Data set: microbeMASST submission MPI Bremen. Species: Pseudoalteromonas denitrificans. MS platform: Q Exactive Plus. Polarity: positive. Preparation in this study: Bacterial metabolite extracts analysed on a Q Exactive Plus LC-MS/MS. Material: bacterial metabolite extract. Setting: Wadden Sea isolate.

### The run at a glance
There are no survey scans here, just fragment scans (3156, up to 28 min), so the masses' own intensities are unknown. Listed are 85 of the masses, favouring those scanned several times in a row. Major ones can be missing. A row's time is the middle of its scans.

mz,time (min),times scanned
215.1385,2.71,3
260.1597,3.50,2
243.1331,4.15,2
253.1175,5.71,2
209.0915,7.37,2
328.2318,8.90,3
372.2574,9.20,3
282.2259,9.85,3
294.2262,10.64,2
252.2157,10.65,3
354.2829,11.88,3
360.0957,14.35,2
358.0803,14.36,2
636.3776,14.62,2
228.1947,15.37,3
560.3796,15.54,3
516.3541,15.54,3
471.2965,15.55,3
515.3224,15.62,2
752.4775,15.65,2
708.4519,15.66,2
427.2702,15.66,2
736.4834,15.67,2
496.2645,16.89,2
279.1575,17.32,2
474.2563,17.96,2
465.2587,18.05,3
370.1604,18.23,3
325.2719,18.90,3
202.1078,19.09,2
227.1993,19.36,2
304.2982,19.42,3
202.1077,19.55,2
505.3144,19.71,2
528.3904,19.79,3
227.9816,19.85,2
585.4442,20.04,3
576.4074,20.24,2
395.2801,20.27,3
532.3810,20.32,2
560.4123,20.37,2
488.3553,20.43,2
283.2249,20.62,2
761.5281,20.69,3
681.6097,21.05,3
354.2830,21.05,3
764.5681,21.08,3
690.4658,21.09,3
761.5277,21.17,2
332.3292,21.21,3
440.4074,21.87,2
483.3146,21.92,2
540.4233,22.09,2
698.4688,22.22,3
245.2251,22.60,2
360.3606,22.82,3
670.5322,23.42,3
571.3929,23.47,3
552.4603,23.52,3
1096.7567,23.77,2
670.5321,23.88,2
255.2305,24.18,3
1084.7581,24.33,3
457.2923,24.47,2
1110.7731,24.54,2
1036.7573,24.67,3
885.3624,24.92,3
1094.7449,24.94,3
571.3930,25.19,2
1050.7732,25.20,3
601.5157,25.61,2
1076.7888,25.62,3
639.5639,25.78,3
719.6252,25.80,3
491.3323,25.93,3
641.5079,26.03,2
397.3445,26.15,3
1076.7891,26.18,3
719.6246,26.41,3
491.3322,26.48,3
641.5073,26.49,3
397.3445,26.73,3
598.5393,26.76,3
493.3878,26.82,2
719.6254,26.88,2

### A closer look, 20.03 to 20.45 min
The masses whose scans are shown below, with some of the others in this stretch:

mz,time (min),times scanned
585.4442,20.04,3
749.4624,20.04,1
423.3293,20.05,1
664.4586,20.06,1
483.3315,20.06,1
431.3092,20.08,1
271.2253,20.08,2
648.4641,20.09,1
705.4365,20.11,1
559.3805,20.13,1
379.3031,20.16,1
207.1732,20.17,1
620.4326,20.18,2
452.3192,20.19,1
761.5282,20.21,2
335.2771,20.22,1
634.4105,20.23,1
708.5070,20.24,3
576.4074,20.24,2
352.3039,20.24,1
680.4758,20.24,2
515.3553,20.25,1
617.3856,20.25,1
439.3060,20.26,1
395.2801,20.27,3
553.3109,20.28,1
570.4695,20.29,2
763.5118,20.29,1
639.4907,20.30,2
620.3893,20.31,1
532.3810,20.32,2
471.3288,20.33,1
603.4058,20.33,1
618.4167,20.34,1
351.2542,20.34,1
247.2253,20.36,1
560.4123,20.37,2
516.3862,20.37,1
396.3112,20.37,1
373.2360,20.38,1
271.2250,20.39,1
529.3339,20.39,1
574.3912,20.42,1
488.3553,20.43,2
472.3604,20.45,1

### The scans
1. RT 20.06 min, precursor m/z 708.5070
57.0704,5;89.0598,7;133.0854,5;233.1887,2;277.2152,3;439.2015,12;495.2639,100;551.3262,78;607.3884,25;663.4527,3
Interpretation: Low-mass fragments fit 89.0598 C4H9O2+. Ranked ion formulas (unconfirmed): C46H66N3O3+ 0.20.

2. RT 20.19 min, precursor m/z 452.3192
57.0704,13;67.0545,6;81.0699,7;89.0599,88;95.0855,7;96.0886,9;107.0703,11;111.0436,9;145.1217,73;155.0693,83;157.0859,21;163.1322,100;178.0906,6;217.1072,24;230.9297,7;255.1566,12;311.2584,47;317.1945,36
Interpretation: Tentatively Bis[2-(2-butoxyethoxy)ethyl] hexandioate, CCCCOCCOCCOC(=O)CCCCC(=O)OCCOCCOCCCC (C22H42O8, [M+NH4]+). Confidence 0.69.
Peaks: m/z 57.0704 C4H9+; m/z 67.0545 C5H7+; m/z 81.0699 C6H9+; m/z 89.0599 C4H9O2+; m/z 95.0855 C7H11+; m/z 107.0703 C4H11O3+; m/z 111.0436 C6H7O2+; m/z 145.1217 C8H17O2+; m/z 155.0693 C8H11O3+; m/z 157.0859 C8H13O3+; m/z 163.1322 C8H19O3+; m/z 217.1072 C10H17O5+; m/z 311.2584 C19H35O3+
Possible structures for C22H42O8 [M+NH4]+ (probability): Bis[2-(2-butoxyethoxy)ethyl] hexandioate, CCCCOCCOCCOC(=O)CCCCC(=O)OCCOCCOCCCC (69%); bis[2-(2-butoxyethoxy)ethyl] 2-propylpropanedioate, CCCCOCCOCCOC(=O)C(CCC)C(=O)OCCOCCOCCCC (3%); not listed (28%)

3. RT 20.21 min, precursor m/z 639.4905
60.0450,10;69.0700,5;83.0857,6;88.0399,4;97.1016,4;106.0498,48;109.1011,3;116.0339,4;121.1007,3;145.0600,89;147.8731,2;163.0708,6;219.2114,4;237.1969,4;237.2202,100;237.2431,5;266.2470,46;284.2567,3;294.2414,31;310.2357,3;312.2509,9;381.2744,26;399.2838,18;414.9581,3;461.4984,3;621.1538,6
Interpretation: Likely formula C36H66N2O7 ([M+H]+, ion C36H67N2O7+). Confidence 1.00.
Peaks: m/z 60.0450 C2H6NO+; m/z 69.0700 C5H9+; m/z 83.0857 C6H11+; m/z 106.0498 C3H8NO3+; m/z 145.0600 C5H9N2O3+; m/z 163.0708 C5H11N2O4+; m/z 219.2114 C16H27+; m/z 237.2202 C16H29O+; m/z 266.2470 C17H32NO+; m/z 294.2414 C18H32NO2+; m/z 381.2744 C21H37N2O4+; m/z 399.2838 C21H39N2O5+

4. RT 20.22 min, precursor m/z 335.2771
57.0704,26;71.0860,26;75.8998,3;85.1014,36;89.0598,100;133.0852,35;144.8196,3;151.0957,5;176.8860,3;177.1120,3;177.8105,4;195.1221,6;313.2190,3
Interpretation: Tentatively 2-[2-[2-(2-decoxyethoxy)ethoxy]ethoxy]ethanol, CCCCCCCCCCOCCOCCOCCOCCO or a related isomer (C18H38O5, [M+H]+). Confidence 0.69.
Peaks: m/z 57.0704 C4H9+; m/z 71.0860 C5H11+; m/z 85.1014 C6H13+; m/z 151.0957 C6H15O4+ (loss of C12H24O); m/z 195.1221 C8H19O5+ (loss of C10H20)

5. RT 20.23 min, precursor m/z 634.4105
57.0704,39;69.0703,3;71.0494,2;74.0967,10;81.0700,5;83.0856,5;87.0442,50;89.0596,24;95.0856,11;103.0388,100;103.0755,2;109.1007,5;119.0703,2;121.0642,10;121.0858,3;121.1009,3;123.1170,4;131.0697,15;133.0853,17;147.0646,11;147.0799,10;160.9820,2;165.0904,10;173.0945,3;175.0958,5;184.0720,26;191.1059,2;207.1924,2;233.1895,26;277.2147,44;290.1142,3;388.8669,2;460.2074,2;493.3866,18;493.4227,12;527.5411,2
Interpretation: Ion formula C32H60NO11+; adduct and structure open. Confidence 0.99.
Peaks: m/z 57.0704 C4H9+; m/z 81.0700 C6H9+; m/z 83.0856 C6H11+; m/z 87.0442 C4H7O2+; m/z 89.0596 C4H9O2+; m/z 95.0856 C7H11+; m/z 103.0388 C4H7O3+; m/z 109.1007 C8H13+; m/z 121.0642 C8H9O+; m/z 123.1170 C9H15+; m/z 131.0697 C6H11O3+; m/z 133.0853 C6H13O3+; m/z 147.0646 C6H11O4+; m/z 147.0799 C10H11O+; m/z 165.0904 C10H13O2+; m/z 175.0958 C8H15O4+; m/z 233.1895 C16H25O+; m/z 277.2147 C18H29O2+; m/z 493.3866 C30H53O5+ (loss of C2H7NO6); m/z 493.4227 C31H57O4+ (loss of CH3NO7)

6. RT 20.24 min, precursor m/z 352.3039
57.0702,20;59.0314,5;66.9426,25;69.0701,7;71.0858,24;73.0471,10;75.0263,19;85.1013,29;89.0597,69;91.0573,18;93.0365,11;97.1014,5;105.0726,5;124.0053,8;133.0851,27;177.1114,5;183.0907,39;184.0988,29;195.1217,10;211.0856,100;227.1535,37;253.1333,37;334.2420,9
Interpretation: Appears at about the same time as scan 4, and together they fit one molecule, C18H38O5, as [M+H]+ there and [M+NH4]+ here. So this ion is probably C18H42NO5+.

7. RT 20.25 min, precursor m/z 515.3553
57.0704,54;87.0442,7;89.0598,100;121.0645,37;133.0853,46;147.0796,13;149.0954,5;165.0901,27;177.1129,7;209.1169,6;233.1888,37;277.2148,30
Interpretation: [M+H]+ of C28H50O8, probably CC(C)(C)CC(C)(C)c1ccc(OCCOCCOCCOCCOCCOCCOCCO)cc1. Confidence 0.72.
Peaks: m/z 57.0704 C4H9+ from *C(C)(C)C; m/z 87.0442 C4H7O2+; m/z 121.0645 C8H9O+; m/z 147.0796 C10H11O+; m/z 149.0954 C10H13O+; m/z 165.0901 C10H13O2+; m/z 209.1169 C12H17O3+; m/z 233.1888 C16H25O+ from *CCOc1ccc(C(C)(C)CC(C)(C)C)cc1; m/z 277.2148 C18H29O2+ from *CCOCCOc1ccc(C(C)(C)CC(C)(C)C)cc1
Possible structures for C28H50O8 [M+H]+ (probability): CC(C)(C)CC(C)(C)c1ccc(OCCOCCOCCOCCOCCOCCOCCO)cc1 (72%); not listed (28%)

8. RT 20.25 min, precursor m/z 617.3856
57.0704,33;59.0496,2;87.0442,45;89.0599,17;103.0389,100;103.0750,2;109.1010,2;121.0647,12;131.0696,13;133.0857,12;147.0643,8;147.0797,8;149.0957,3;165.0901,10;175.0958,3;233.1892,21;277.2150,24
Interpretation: Ion formula C32H57O11+; adduct and structure open. Confidence 0.99.
Peaks: m/z 57.0704 C4H9+; m/z 87.0442 C4H7O2+; m/z 89.0599 C4H9O2+; m/z 103.0389 C4H7O3+; m/z 121.0647 C8H9O+; m/z 131.0696 C6H11O3+; m/z 133.0857 C6H13O3+; m/z 147.0643 C6H11O4+; m/z 147.0797 C10H11O+; m/z 165.0901 C10H13O2+; m/z 233.1892 C16H25O+; m/z 277.2150 C18H29O2+

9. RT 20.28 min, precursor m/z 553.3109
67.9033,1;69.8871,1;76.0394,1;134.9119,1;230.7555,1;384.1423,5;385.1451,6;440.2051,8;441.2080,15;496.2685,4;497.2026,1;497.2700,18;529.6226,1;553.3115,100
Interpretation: Appears at about the same time as scan 7, and together they fit one molecule, C28H50O8, as [M+H]+ there and [M+K]+ here. So this ion is probably C28H50KO8+.

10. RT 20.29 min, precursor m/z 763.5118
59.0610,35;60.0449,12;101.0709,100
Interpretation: Low-mass fragments fit 101.0709 C4H9N2O+, 60.0449 C2H6NO+, 59.0610 C2H7N2+.

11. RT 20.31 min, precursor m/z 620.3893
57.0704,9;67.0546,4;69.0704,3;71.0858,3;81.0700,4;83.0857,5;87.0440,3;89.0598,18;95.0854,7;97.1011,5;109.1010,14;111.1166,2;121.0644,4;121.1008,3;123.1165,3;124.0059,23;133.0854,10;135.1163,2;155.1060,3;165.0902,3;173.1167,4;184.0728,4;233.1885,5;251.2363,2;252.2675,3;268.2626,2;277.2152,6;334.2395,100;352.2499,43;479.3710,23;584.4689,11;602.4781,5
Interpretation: Precursor loses C2H8NO4P to 479.3710. Low-mass fragments fit 109.1010 C8H13+, 95.0854 C7H11+, 89.0598 C4H9O2+, 83.0857 C6H11+, 57.0704 C4H9+. Commonly read as 89.0598 (polyethylene glycol unit), though other structures fit.

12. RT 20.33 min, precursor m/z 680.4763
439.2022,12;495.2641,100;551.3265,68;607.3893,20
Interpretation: Tentatively Tris(2,4-di-tert-butylphenyl)phosphate, CC(C)(C)c1ccc(OP(=O)(Oc2ccc(C(C)(C)C)cc2C(C)(C)C)Oc2ccc(C(C)(C)C)cc2C(C)(C)C)c(C(C)(C)C)c1 (C42H63O4P, [M+NH4]+). Confidence 0.64. Likely class: Organic phosphoric acids and derivatives.
Peaks: m/z 439.2022 C26H32O4P+; m/z 495.2641 C30H40O4P+ (loss of C12H27N); m/z 551.3265 C34H48O4P+ (loss of C8H19N); m/z 607.3893 C38H56O4P+ (loss of C4H11N)
Possible structures for C42H63O4P [M+NH4]+ (probability): Tris(2,4-di-tert-butylphenyl)phosphate, CC(C)(C)c1ccc(OP(=O)(Oc2ccc(C(C)(C)C)cc2C(C)(C)C)Oc2ccc(C(C)(C)C)cc2C(C)(C)C)c(C(C)(C)C)c1 (64%); not listed (36%)

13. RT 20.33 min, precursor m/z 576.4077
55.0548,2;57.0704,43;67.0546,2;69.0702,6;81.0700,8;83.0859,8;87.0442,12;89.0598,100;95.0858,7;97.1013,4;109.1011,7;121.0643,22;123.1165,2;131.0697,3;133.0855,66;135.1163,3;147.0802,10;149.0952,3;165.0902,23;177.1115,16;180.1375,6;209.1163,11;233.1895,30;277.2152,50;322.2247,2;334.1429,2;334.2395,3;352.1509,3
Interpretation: Tentatively Anapoe-X-114, CC(C)(C)CC(C)(C)c1ccc(OCCOCCOCCOCCOCCOCCOCCOCCO)cc1 (C30H54O9, [M+NH4]+). Confidence 0.51.
Peaks: m/z 57.0704 C4H9+; m/z 69.0702 C5H9+; m/z 81.0700 C6H9+; m/z 83.0859 C6H11+; m/z 87.0442 C4H7O2+; m/z 89.0598 C4H9O2+; m/z 95.0858 C7H11+; m/z 109.1011 C8H13+; m/z 121.0643 C8H9O+; m/z 133.0855 C6H13O3+; m/z 147.0802 C10H11O+; m/z 165.0902 C10H13O2+; m/z 177.1115 C8H17O4+; m/z 180.1375 C11H18NO+; m/z 209.1163 C12H17O3+; m/z 233.1895 C16H25O+; m/z 277.2152 C18H29O2+
Possible structures for C30H54O9 [M+NH4]+ (probability): Anapoe-X-114, CC(C)(C)CC(C)(C)c1ccc(OCCOCCOCCOCCOCCOCCOCCOCCO)cc1 (51%); CCCCCCCCc1ccc(OCCOCCOCCOCCOCCOCCOCCOCCO)cc1 (11%); not listed (38%)

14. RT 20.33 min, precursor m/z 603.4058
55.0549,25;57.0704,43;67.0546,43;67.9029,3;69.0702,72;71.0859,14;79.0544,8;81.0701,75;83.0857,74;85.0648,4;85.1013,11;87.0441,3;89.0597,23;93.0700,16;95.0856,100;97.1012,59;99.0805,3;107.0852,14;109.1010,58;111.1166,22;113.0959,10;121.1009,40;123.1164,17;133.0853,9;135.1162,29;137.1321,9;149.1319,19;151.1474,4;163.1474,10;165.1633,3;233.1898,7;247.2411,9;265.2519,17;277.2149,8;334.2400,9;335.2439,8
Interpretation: Best ion formula, uncertain: C32H59O10+. This ion alone may not settle the call. Confidence 0.62.
Peaks: m/z 55.0549 C4H7+; m/z 57.0704 C4H9+; m/z 67.0546 C5H7+; m/z 69.0702 C5H9+; m/z 71.0859 C5H11+; m/z 79.0544 C6H7+; m/z 81.0701 C6H9+; m/z 83.0857 C6H11+; m/z 85.1013 C6H13+; m/z 89.0597 C4H9O2+; m/z 93.0700 C7H9+; m/z 95.0856 C7H11+; m/z 97.1012 C7H13+; m/z 107.0852 C8H11+; m/z 109.1010 C8H13+; m/z 111.1166 C8H15+; m/z 113.0959 C7H13O+; m/z 121.1009 C9H13+; m/z 123.1164 C9H15+; m/z 133.0853 C6H13O3+; m/z 135.1162 C10H15+; m/z 137.1321 C10H17+; m/z 149.1319 C11H17+; m/z 151.1474 C11H19+; m/z 163.1474 C12H19+; m/z 233.1898 C16H25O+; m/z 247.2411 C18H31+; m/z 265.2519 C18H33O+; m/z 277.2149 C18H29O2+

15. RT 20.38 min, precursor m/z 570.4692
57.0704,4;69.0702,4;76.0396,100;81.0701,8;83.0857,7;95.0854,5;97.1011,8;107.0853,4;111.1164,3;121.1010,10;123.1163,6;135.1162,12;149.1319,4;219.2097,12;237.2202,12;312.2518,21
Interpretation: Likely formula C33H63NO6 ([M+H]+, ion C33H64NO6+). Confidence 0.80.
Peaks: m/z 76.0396 C2H6NO2+; m/z 81.0701 C6H9+; m/z 83.0857 C6H11+; m/z 95.0854 C7H11+; m/z 97.1011 C7H13+; m/z 121.1010 C9H13+; m/z 123.1163 C9H15+; m/z 135.1162 C10H15+; m/z 149.1319 C11H17+; m/z 219.2097 C16H27+; m/z 237.2202 C16H29O+; m/z 312.2518 C18H34NO3+

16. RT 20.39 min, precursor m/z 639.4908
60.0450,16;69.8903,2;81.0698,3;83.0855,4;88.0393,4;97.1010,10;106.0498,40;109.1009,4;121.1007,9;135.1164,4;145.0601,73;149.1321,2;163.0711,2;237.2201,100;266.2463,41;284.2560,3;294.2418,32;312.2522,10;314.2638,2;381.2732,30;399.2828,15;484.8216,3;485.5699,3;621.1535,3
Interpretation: Likely formula C36H66N2O7 ([M+H]+, ion C36H67N2O7+). Confidence 1.00.
Peaks: m/z 60.0450 C2H6NO+; m/z 88.0393 C3H6NO2+; m/z 97.1010 C7H13+; m/z 106.0498 C3H8NO3+; m/z 121.1007 C9H13+; m/z 135.1164 C10H15+; m/z 145.0601 C5H9N2O3+; m/z 237.2201 C16H29O+; m/z 266.2463 C17H32NO+; m/z 294.2418 C18H32NO2+; m/z 312.2522 C18H34NO3+; m/z 381.2732 C21H37N2O4+; m/z 399.2828 C21H39N2O5+

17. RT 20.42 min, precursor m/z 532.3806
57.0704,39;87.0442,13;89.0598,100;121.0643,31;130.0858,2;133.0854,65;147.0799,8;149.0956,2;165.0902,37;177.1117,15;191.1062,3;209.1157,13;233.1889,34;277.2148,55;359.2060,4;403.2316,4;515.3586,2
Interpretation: Comes out with scan 7, and the two masses fit one molecule, C28H50O8, as [M+H]+ there and [M+NH4]+ here. [M+NH4]+ of C28H50O8, probably CC(C)(C)CC(C)(C)c1ccc(OCCOCCOCCOCCOCCOCCOCCO)cc1. Confidence 0.78. Likely class: Benzene and substituted derivatives.
Peaks: m/z 57.0704 C4H9+ from *C(C)(C)C; m/z 87.0442 C4H7O2+; m/z 121.0643 C8H9O+; m/z 147.0799 C10H11O+; m/z 165.0902 C10H13O2+; m/z 233.1889 C16H25O+ from *CCOc1ccc(C(C)(C)CC(C)(C)C)cc1; m/z 277.2148 C18H29O2+ from *CCOCCOc1ccc(C(C)(C)CC(C)(C)C)cc1; m/z 359.2060 C18H31O7+ (loss of C10H23NO); m/z 403.2316 C20H35O8+ from *c1ccc(OCCOCCOCCOCCOCCOCCOCCO)cc1
Possible structures for C28H50O8 [M+NH4]+ (probability): CC(C)(C)CC(C)(C)c1ccc(OCCOCCOCCOCCOCCOCCOCCO)cc1 (78%); not listed (22%)

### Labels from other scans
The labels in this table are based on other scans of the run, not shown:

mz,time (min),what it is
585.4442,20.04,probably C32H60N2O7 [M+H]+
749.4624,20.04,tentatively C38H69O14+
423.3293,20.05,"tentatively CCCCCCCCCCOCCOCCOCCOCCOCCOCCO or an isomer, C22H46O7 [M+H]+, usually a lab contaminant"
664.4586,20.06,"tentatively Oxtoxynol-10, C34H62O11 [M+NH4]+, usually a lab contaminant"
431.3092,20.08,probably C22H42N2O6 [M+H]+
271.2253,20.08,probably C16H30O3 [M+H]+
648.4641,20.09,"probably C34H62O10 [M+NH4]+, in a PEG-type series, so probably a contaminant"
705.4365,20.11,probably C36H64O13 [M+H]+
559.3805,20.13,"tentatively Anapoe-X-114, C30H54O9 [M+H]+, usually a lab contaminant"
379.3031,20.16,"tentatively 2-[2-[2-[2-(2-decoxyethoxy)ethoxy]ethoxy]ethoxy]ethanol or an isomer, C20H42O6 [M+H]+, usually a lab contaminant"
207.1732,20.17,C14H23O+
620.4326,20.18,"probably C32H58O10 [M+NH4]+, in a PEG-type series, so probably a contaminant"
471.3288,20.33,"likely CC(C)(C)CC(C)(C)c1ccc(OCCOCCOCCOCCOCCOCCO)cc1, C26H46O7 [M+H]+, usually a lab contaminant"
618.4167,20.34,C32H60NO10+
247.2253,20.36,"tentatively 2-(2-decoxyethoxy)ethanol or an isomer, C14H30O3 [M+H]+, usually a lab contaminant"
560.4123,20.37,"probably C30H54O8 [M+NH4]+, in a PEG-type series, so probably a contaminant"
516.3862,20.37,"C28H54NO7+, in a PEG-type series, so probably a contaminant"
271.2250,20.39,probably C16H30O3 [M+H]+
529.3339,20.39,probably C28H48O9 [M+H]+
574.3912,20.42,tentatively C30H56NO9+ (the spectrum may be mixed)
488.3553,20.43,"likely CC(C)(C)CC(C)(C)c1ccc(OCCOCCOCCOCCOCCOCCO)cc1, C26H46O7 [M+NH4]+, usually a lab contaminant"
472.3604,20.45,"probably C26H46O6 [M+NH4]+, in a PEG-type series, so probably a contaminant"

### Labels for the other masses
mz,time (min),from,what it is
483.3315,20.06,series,"probably an ethoxylated polymer, in a series 44.026 Da apart in neutral mass"
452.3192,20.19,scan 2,"tentatively Bis[2-(2-butoxyethoxy)ethyl] hexandioate, C22H42O8 [M+NH4]+, usually a lab contaminant"
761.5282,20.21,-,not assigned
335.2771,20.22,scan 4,"tentatively 2-[2-[2-(2-decoxyethoxy)ethoxy]ethoxy]ethanol or an isomer, C18H38O5 [M+H]+, usually a lab contaminant"
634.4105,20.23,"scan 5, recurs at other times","C32H60NO11+ (perhaps background, or a peak's tail)"
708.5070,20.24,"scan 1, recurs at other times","not assigned (perhaps background, or a peak's tail)"
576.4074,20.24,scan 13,"tentatively Anapoe-X-114, C30H54O9 [M+NH4]+, usually a lab contaminant"
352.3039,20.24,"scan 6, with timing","probably [M+NH4]+ of the molecule that gives 335.2771 (C18H38O5), usually a lab contaminant"
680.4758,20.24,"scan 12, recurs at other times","tentatively Tris(2,4-di-tert-butylphenyl)phosphate, C42H63O4P [M+NH4]+, usually a lab contaminant (perhaps background, or a peak's tail)"
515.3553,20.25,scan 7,"likely CC(C)(C)CC(C)(C)c1ccc(OCCOCCOCCOCCOCCOCCOCCO)cc1, C28H50O8 [M+H]+, usually a lab contaminant"
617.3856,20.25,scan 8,C32H57O11+
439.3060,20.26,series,"probably an ethoxylated polymer, in a series 44.026 Da apart in neutral mass"
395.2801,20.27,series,"probably an ethoxylated polymer, in a series 44.026 Da apart in neutral mass"
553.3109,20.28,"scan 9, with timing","probably [M+K]+ of the molecule that gives 515.3553 (C28H50O8), usually a lab contaminant"
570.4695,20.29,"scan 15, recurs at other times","probably C33H63NO6 [M+H]+ (perhaps background, or a peak's tail)"
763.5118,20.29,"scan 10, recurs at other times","not assigned (perhaps background, or a peak's tail)"
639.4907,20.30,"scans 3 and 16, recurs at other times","probably C36H66N2O7 [M+H]+ (perhaps background, or a peak's tail)"
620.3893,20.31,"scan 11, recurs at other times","not assigned (perhaps background, or a peak's tail)"
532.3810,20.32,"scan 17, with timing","probably [M+NH4]+ of the molecule that gives 515.3553 (C28H50O8), usually a lab contaminant"
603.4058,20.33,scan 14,"tentatively C32H59O10+, in a PEG-type series, so probably a contaminant"
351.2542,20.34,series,"probably an ethoxylated polymer, in a series 44.026 Da apart in neutral mass"
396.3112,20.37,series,"probably an ethoxylated polymer, in a series 44.026 Da apart in neutral mass"
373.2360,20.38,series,"probably an ethoxylated polymer, in a series 44.026 Da apart in neutral mass"

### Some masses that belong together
- At 20.22 min, 2 masses probably come from one molecule, tentatively 2-[2-[2-(2-decoxyethoxy)ethoxy]ethoxy]ethanol or an isomer (C18H38O5), usually a lab contaminant: 335.2771 [M+H]+ and 352.3039 [M+NH4]+.
- At 20.25 min, 3 masses probably come from one molecule, likely CC(C)(C)CC(C)(C)c1ccc(OCCOCCOCCOCCOCCOCCOCCO)cc1 (C28H50O8), usually a lab contaminant: 515.3553 [M+H]+, 532.3810 [M+NH4]+ and 553.3109 [M+K]+.